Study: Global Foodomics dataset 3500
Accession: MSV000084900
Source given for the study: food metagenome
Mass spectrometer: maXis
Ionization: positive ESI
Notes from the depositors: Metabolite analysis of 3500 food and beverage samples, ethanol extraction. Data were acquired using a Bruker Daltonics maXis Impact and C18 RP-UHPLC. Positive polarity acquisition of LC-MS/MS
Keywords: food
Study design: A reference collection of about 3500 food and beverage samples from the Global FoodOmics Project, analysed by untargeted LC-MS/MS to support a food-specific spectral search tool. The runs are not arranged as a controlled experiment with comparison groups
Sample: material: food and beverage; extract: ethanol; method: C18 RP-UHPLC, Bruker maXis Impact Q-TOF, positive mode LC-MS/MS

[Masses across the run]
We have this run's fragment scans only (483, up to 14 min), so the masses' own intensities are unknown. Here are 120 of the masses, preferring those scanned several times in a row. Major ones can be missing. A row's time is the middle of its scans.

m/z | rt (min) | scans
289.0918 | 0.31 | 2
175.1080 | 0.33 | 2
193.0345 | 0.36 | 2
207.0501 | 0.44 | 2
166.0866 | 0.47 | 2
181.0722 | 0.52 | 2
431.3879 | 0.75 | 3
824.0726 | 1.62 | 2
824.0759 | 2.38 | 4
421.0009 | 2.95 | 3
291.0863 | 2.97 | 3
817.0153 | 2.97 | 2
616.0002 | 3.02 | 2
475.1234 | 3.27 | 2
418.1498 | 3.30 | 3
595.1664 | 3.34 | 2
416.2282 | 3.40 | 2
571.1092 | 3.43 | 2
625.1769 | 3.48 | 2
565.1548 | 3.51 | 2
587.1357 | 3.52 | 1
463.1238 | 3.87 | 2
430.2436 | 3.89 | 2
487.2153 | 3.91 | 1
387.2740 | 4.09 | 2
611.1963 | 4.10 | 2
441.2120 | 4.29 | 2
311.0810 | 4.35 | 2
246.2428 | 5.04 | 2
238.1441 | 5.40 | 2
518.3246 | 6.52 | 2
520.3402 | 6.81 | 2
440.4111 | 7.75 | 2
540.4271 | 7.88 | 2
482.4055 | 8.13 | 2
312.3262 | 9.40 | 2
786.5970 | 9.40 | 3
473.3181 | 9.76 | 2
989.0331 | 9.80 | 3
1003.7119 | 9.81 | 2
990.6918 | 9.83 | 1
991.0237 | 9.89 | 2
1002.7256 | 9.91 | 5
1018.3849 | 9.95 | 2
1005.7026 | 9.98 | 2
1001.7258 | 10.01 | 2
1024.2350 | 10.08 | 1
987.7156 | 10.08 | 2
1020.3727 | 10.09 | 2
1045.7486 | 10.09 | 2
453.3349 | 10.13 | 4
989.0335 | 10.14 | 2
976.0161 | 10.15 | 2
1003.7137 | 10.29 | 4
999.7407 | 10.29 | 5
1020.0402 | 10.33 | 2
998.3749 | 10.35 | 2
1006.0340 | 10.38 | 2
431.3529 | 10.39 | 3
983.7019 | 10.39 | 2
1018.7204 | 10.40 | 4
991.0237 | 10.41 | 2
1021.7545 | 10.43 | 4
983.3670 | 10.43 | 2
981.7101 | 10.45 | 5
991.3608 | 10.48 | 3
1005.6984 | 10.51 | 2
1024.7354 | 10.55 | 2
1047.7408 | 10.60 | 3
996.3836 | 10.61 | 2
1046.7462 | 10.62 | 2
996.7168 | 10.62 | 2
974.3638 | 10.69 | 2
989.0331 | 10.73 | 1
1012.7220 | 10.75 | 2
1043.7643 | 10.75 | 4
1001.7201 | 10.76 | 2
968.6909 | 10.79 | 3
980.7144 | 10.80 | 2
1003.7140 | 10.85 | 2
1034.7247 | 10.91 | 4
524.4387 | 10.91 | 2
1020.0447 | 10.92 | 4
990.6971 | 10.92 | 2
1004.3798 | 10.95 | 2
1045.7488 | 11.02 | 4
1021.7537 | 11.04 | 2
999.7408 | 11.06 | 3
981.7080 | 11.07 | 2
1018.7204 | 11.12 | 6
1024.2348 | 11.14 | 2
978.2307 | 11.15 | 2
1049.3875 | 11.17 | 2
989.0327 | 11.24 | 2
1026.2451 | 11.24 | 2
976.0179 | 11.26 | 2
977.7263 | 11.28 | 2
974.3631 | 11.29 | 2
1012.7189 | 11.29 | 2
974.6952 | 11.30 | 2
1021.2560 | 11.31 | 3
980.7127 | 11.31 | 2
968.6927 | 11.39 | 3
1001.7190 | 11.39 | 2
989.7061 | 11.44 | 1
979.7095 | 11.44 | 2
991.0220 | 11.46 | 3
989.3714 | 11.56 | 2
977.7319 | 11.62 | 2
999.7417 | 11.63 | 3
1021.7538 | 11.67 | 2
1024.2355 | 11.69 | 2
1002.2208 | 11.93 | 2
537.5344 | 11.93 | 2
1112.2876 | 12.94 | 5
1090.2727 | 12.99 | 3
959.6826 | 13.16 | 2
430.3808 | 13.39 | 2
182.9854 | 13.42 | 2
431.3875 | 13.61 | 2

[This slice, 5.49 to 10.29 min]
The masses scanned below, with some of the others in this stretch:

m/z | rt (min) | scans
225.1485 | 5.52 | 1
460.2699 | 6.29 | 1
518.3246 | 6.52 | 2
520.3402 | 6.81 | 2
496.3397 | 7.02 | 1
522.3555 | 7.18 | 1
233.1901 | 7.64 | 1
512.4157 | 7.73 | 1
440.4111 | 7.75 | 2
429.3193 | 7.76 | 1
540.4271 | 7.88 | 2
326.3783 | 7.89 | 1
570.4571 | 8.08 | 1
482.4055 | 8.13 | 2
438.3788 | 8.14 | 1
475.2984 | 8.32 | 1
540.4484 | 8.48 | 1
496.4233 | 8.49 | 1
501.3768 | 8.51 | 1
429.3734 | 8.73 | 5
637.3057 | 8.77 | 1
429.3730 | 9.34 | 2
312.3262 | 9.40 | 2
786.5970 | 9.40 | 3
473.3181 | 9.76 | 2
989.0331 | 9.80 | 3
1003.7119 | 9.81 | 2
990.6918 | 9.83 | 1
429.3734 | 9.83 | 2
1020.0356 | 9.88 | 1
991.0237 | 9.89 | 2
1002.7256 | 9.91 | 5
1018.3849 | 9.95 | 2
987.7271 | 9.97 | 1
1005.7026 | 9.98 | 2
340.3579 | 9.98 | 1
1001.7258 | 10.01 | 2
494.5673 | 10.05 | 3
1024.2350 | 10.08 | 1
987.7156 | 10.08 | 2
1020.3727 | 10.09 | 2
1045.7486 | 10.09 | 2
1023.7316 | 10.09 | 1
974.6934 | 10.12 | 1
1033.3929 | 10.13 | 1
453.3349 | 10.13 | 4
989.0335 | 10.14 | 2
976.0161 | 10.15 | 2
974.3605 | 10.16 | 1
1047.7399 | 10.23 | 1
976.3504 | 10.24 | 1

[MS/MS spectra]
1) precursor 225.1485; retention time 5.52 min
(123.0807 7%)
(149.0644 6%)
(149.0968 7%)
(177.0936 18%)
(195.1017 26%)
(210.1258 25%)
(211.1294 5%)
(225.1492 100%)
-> C13H21O3+; most likely C13H20O3 as [M+H]+. No structure assigned.
Assigned peaks:
- 123.0807 C8H11O+
- 149.0968 C10H13O+
- 195.1017 C11H15O3+
- 210.1258 C12H18O3+•
- 225.1492 C13H21O3+ (precursor)

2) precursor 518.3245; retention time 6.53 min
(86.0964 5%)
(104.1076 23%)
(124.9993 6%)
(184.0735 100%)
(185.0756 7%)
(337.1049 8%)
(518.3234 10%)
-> Fragments are those of a lysophosphatidylcholine. Mass fits LPC 18:3, C26H48NO7P, as [M+H]+.
Assigned peaks:
- 86.0964 C5H12N+
- 104.1076 C5H14NO+
- 124.9993 C2H6O4P+
- 184.0735 C5H15NO4P+
- 518.3234 C26H49NO7P+ (precursor)

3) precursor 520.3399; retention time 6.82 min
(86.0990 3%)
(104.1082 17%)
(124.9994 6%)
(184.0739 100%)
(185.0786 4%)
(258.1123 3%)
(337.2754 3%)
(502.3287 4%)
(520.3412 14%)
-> Fragments are those of a lysophosphatidylcholine. Mass fits LPC 18:2, C26H50NO7P, as [M+H]+.
Assigned peaks:
- 104.1082 C5H14NO+
- 124.9994 C2H6O4P+
- 184.0739 C5H15NO4P+
- 520.3412 C26H51NO7P+ (precursor)

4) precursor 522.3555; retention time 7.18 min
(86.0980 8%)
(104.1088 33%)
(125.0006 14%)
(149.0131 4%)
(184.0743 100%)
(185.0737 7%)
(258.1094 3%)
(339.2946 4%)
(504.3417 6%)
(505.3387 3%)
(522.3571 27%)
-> Lipid LPC 18:1 (C26H52NO7P, [M+H]+), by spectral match.
Assigned peaks:
- 125.0006 C2H6O4P+
- 184.0743 C5H15NO4P+
- 522.3571 C26H53NO7P+ (precursor)

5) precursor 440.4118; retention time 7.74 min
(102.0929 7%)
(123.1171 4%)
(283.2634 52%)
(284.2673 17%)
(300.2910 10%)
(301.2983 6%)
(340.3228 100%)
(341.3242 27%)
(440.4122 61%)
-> C27H54NO3+; most likely C27H53NO3 as [M+H]+. No structure assigned. Class: Fatty Acyls.
Assigned peaks:
- 283.2634 C18H35O2+
- 300.2910 C18H38NO2+
- 340.3228 C21H42NO2+
- 440.4122 C27H54NO3+ (precursor)
Ranked candidates for C27H53NO3 [M+H]+:
- CCCCCCCCCCCCCCCC(=O)OCCN1C(C)(C)CC(O)CC1(C)C (in silico), p=21%
- none of these, p=79%

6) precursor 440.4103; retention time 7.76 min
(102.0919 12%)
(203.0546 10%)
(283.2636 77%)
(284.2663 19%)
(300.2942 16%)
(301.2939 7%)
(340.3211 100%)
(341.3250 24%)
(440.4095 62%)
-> C27H54NO3+; most likely C27H53NO3 as [M+H]+. No structure assigned.
Assigned peaks:
- 102.0919 C5H12NO+
- 283.2636 C18H35O2+
- 340.3211 C21H42NO2+
- 440.4095 C27H54NO3+ (precursor)
Ranked candidates for C27H53NO3 [M+H]+:
- CCCCCCCCCCCCCCCC(=O)OCCN1C(C)(C)CC(O)CC1(C)C (in silico), p=21%
- none of these, p=79%

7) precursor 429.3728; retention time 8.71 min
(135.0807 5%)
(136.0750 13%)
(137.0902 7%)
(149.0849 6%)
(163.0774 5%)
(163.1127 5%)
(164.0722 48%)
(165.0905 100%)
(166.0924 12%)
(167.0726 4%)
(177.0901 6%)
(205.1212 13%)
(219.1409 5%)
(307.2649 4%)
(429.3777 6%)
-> Ion formula probably C29H49O2+. This spectrum alone may not be enough to confirm it.
Assigned peaks:
- 135.0807 C9H11O+
- 163.1127 C11H15O+
- 165.0905 C10H13O2+
- 429.3777 C29H49O2+ (precursor)
Ranked candidates for C29H48O2 [M+H]+:
- CCC(CCC(C)C1CCC2C3C(=O)C=C4CC(O)CCC4(C)C3CCC12C)C(C)C, p=26%
- Stigmastane-3,6-dione, CCC(CCC(C)C1CCC2C3CC(=O)C4CC(=O)CCC4(C)C3CCC12C)C(C)C, p=4%
- CCC(CCC(C)C1CCC2C3C(C=O)=C4CC(O)CCC4(C)C3CCC12C)C(C)C, p=4%
- CCC(CCC(C)C1CCC2C3C(=O)C(=O)C4CCCCC4(C)C3CCC12C)C(C)C, p=3%
- none of these, p=63%

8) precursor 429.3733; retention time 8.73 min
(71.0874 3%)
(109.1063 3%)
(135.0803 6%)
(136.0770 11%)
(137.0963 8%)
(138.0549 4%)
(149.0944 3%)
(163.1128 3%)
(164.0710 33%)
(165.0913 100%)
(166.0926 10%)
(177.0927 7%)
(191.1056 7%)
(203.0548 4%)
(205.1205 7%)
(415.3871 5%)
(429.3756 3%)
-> Ion formula probably C29H49O2+. This spectrum alone may not be enough to confirm it.
Assigned peaks:
- 135.0803 C9H11O+
- 137.0963 C9H13O+
- 165.0913 C10H13O2+
- 429.3756 C29H49O2+ (precursor)
Ranked candidates for C29H48O2 [M+H]+:
- CCC(CCC(C)C1CCC2C3C(=O)C=C4CC(O)CCC4(C)C3CCC12C)C(C)C, p=22%
- Stigmastane-3,6-dione, CCC(CCC(C)C1CCC2C3CC(=O)C4CC(=O)CCC4(C)C3CCC12C)C(C)C, p=3%
- CCC(CCC(C)C1CCC2C3C(C=O)=C4CC(O)CCC4(C)C3CCC12C)C(C)C, p=3%
- none of these, p=72%

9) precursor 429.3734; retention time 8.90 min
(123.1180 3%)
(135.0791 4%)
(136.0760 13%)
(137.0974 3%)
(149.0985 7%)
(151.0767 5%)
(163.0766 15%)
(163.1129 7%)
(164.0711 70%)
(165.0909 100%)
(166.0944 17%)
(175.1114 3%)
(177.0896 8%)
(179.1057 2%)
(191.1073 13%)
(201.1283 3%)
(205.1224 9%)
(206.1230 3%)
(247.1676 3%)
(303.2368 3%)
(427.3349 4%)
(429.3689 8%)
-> Ion formula probably C29H49O2+. This spectrum alone may not be enough to confirm it.
Assigned peaks:
- 151.0767 C9H11O2+
- 163.0766 C10H11O2+
- 163.1129 C11H15O+
- 165.0909 C10H13O2+
- 191.1073 C12H15O2+
- 205.1224 C13H17O2+
- 429.3689 C29H49O2+ (precursor)
Ranked candidates for C29H48O2 [M+H]+:
- CCC(CCC(C)C1CCC2C3C(=O)C=C4CC(O)CCC4(C)C3CCC12C)C(C)C, p=22%
- Stigmastane-3,6-dione, CCC(CCC(C)C1CCC2C3CC(=O)C4CC(=O)CCC4(C)C3CCC12C)C(C)C, p=3%
- CCC(CCC(C)C1CCC2C3C(C=O)=C4CC(O)CCC4(C)C3CCC12C)C(C)C, p=3%
- none of these, p=72%

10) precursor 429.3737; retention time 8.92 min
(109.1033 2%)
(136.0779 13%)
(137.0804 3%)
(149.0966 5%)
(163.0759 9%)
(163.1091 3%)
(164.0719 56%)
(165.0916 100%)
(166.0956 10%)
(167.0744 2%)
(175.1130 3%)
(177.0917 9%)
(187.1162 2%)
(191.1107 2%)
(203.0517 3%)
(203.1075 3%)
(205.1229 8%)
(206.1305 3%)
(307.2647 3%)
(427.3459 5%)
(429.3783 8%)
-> Ion formula probably C29H49O2+.
Assigned peaks:
- 149.0966 C10H13O+
- 163.0759 C10H11O2+
- 165.0916 C10H13O2+
- 177.0917 C11H13O2+
- 205.1229 C13H17O2+
- 429.3783 C29H49O2+ (precursor)

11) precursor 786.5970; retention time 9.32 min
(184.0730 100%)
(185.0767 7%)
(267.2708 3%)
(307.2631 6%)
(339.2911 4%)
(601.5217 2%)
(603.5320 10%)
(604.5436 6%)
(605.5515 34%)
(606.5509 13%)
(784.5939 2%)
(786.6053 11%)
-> Composition C44H85NO8P+; not identified further.
Assigned peaks:
- 184.0730 C5H15NO4P+
- 604.5436 C35H75NO4P+
- 605.5515 C39H73O4+
- 786.6053 C44H85NO8P+ (precursor)

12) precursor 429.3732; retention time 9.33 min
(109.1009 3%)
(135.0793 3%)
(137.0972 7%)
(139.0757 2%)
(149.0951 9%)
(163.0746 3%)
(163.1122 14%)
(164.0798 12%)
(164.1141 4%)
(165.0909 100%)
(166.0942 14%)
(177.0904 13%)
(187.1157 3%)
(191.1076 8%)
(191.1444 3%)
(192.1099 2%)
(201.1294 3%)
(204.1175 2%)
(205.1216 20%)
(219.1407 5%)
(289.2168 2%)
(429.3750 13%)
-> Composition C29H49O2+; not identified further. A better scan would help confirm this.
Assigned peaks:
- 137.0972 C9H13O+
- 163.1122 C11H15O+
- 165.0909 C10H13O2+
- 191.1076 C12H15O2+
- 429.3750 C29H49O2+ (precursor)
Ranked candidates for C29H48O2 [M+H]+:
- Cc1c(C)c2c(c(C)c1O)CCC(C)(C=CCC(C)CCCC(C)CCCC(C)C)O2, p=23%
- none of these, p=77%

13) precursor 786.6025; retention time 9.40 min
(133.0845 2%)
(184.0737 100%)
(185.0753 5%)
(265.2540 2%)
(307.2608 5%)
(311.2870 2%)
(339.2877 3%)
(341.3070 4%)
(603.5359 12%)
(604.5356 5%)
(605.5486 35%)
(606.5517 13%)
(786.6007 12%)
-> phosphatidylcholine; PC 36:2; C44H84NO8P; [M+H]+.
Assigned peaks:
- 184.0737 C5H15NO4P+
- 603.5359 C39H71O4+
- 786.6007 C44H85NO8P+ (precursor)

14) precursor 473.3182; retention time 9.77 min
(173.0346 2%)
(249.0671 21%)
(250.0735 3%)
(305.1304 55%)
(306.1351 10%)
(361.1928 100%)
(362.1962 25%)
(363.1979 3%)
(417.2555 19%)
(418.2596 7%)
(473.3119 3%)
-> C29H46O3P+; most likely C29H45O3P as [M+H]+. No structure assigned. Class: Benzene and substituted derivatives.
Assigned peaks:
- 249.0671 C13H14O3P+
- 305.1304 C17H22O3P+
- 361.1928 C21H30O3P+
- 417.2555 C25H38O3P+
Ranked candidates for C29H45O3P [M+H]+:
- CC(C)(C)c1ccc(OP(C)(=O)Oc2ccc(C(C)(C)C)cc2C(C)(C)C)c(C(C)(C)C)c1, p=25%
- bis(2,4-ditert-butylphenyl) methyl phosphite, COP(Oc1ccc(C(C)(C)C)cc1C(C)(C)C)Oc1ccc(C(C)(C)C)cc1C(C)(C)C, p=14%
- Cc1cc(C(C)(C)C)c(OP(O)Oc2ccc(C(C)(C)C)cc2C(C)(C)C)c(C(C)(C)C)c1, p=11%
- none of these, p=50%

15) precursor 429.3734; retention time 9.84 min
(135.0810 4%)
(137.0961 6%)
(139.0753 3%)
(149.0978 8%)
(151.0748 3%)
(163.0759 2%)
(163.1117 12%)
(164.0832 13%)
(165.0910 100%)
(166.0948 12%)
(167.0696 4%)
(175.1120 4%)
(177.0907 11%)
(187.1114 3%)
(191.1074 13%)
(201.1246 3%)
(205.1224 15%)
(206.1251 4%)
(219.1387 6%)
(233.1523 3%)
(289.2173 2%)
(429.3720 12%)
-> Composition C29H49O2+; not identified further.
Assigned peaks:
- 137.0961 C9H13O+
- 163.1117 C11H15O+
- 164.0832 C10H12O2+•
- 165.0910 C10H13O2+
- 177.0907 C11H13O2+
- 191.1074 C12H15O2+
- 205.1224 C13H17O2+
- 219.1387 C14H19O2+
- 429.3720 C29H49O2+ (precursor)
Ranked candidates for C29H48O2 [M+H]+:
- Cc1c(C)c2c(c(C)c1O)CCC(C)(C=CCC(C)CCCC(C)CCCC(C)C)O2, p=26%
- none of these, p=74%

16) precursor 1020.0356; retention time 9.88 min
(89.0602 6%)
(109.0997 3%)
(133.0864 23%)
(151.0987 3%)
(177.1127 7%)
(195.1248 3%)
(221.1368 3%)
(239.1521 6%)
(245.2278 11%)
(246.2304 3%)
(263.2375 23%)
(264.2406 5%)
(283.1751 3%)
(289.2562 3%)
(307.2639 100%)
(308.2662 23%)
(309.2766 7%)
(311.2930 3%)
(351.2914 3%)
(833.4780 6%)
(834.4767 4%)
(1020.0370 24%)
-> Low-mass fragments fit 89.0602 C4H9O2+.

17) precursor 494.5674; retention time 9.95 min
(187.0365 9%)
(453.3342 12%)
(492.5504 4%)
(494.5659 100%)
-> Ion formula probably C34H72N+. A better scan would help confirm this.

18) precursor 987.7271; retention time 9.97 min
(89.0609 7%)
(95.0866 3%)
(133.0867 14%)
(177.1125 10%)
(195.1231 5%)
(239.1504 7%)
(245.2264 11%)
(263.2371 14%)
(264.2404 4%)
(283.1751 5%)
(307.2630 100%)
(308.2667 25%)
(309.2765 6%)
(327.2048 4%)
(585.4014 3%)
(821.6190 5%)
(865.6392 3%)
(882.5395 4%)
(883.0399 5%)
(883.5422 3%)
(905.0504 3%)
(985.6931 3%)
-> Likely the lipid PI 46:1 (C55H105O13P, [M+H-H2O]+).
Assigned peaks:
- 283.1751 C12H27O7+

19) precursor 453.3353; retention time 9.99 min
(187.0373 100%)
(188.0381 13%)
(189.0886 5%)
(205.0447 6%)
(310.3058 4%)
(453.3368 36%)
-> Ion formula probably C28H46NaO3+.
Assigned peaks:
- 187.0373 C9H8NaO3+
- 189.0886 C10H14NaO2+
- 453.3368 C28H46NaO3+ (precursor)
Ranked candidates for C28H46O3 [M+Na]+:
- Cc1c(O)cc2c(c1C=O)OC(C)(CCCC(C)CCCC(C)CCCC(C)C)CC2, p=11%
- Cc1cc(O)c(C=O)c2c1OC(C)(CCCC(C)CCCC(C)CCCC(C)C)CC2, p=10%
- CC(=O)c1c(O)ccc2c1OC(C)(CCCC(C)CCCC(C)CCCC(C)C)CC2, p=6%
- CC(=O)c1cc2c(cc1O)OC(C)(CCCC(C)CCCC(C)CCCC(C)C)CC2, p=4%
- none of these, p=69%

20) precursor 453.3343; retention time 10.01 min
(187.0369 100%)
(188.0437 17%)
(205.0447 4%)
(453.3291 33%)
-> Ion formula probably C28H46NaO3+.
Assigned peaks:
- 187.0369 C9H8NaO3+
Ranked candidates for C28H46O3 [M+Na]+:
- Cc1c(O)cc2c(c1C=O)OC(C)(CCCC(C)CCCC(C)CCCC(C)C)CC2, p=11%
- Cc1cc(O)c(C=O)c2c1OC(C)(CCCC(C)CCCC(C)CCCC(C)C)CC2, p=10%
- CC(=O)c1c(O)ccc2c1OC(C)(CCCC(C)CCCC(C)CCCC(C)C)CC2, p=6%
- CC(=O)c1cc2c(cc1O)OC(C)(CCCC(C)CCCC(C)CCCC(C)C)CC2, p=4%
- none of these, p=69%

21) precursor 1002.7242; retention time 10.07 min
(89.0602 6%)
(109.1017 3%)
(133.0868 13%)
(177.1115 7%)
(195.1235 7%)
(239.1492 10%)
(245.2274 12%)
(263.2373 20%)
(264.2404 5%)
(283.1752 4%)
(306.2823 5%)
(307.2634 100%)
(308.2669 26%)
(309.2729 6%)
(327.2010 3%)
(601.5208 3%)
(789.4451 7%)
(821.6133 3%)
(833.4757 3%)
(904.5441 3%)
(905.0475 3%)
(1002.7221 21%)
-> Low-mass fragments fit 89.0602 C4H9O2+.

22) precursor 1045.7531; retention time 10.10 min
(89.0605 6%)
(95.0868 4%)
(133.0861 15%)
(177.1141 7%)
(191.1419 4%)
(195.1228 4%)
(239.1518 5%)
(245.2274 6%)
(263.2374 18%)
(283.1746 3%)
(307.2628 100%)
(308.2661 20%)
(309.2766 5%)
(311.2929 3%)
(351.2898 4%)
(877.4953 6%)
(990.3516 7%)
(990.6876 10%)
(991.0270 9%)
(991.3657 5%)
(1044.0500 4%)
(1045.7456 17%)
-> Low-mass fragments fit 89.0605 C4H9O2+.

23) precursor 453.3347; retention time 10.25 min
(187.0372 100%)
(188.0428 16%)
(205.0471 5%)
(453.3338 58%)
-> Ion formula probably C28H46NaO3+.
Assigned peaks:
- 187.0372 C9H8NaO3+
- 453.3338 C28H46NaO3+ (precursor)
Ranked candidates for C28H46O3 [M+Na]+:
- Cc1c(O)cc2c(c1C=O)OC(C)(CCCC(C)CCCC(C)CCCC(C)C)CC2, p=11%
- Cc1cc(O)c(C=O)c2c1OC(C)(CCCC(C)CCCC(C)CCCC(C)C)CC2, p=10%
- CC(=O)c1c(O)ccc2c1OC(C)(CCCC(C)CCCC(C)CCCC(C)C)CC2, p=6%
- CC(=O)c1cc2c(cc1O)OC(C)(CCCC(C)CCCC(C)CCCC(C)C)CC2, p=4%
- none of these, p=69%

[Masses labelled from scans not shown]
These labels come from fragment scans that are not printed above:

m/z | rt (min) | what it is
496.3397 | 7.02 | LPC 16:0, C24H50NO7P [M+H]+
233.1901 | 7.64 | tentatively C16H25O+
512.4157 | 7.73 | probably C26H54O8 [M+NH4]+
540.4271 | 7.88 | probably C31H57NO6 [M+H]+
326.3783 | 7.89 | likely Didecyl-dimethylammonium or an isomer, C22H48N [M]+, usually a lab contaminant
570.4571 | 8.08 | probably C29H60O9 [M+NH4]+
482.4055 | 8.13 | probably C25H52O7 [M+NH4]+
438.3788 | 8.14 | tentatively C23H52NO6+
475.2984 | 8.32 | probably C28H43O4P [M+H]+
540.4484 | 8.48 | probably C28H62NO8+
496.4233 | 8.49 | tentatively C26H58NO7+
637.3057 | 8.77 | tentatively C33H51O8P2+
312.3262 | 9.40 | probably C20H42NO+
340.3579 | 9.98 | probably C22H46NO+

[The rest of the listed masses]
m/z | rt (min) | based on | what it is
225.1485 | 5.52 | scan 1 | probably C13H20O3 [M+H]+
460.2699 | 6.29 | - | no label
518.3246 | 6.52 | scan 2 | LPC 18:3, C26H48NO7P [M+H]+
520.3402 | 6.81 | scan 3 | LPC 18:2, C26H50NO7P [M+H]+
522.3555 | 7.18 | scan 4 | putatively LPC 18:1, C26H52NO7P [M+H]+
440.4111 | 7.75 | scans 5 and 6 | probably C27H53NO3 [M+H]+
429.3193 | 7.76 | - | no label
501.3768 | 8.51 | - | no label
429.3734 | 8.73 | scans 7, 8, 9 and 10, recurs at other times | tentatively C29H49O2+ (perhaps background, or a peak's tail)
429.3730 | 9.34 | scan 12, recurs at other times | probably C29H49O2+ (perhaps background, or a peak's tail)
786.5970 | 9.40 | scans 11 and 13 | PC 36:2, C44H84NO8P [M+H]+
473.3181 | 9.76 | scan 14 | probably C29H45O3P [M+H]+
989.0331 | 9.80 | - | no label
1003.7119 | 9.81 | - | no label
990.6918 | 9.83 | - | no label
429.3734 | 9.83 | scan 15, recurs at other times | C29H49O2+ (perhaps background, or a peak's tail)
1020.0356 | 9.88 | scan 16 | no label
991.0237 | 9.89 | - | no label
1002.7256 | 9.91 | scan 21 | no label
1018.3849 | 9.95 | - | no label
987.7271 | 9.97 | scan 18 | likely PI 46:1, C55H105O13P [M+H-H2O]+
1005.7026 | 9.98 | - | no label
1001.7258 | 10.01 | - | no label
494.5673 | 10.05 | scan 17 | tentatively C34H72N+
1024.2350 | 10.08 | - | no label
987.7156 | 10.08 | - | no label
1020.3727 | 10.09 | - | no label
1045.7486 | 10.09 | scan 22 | no label
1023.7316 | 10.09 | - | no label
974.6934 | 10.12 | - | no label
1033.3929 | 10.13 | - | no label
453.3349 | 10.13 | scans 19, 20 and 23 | tentatively C28H46NaO3+
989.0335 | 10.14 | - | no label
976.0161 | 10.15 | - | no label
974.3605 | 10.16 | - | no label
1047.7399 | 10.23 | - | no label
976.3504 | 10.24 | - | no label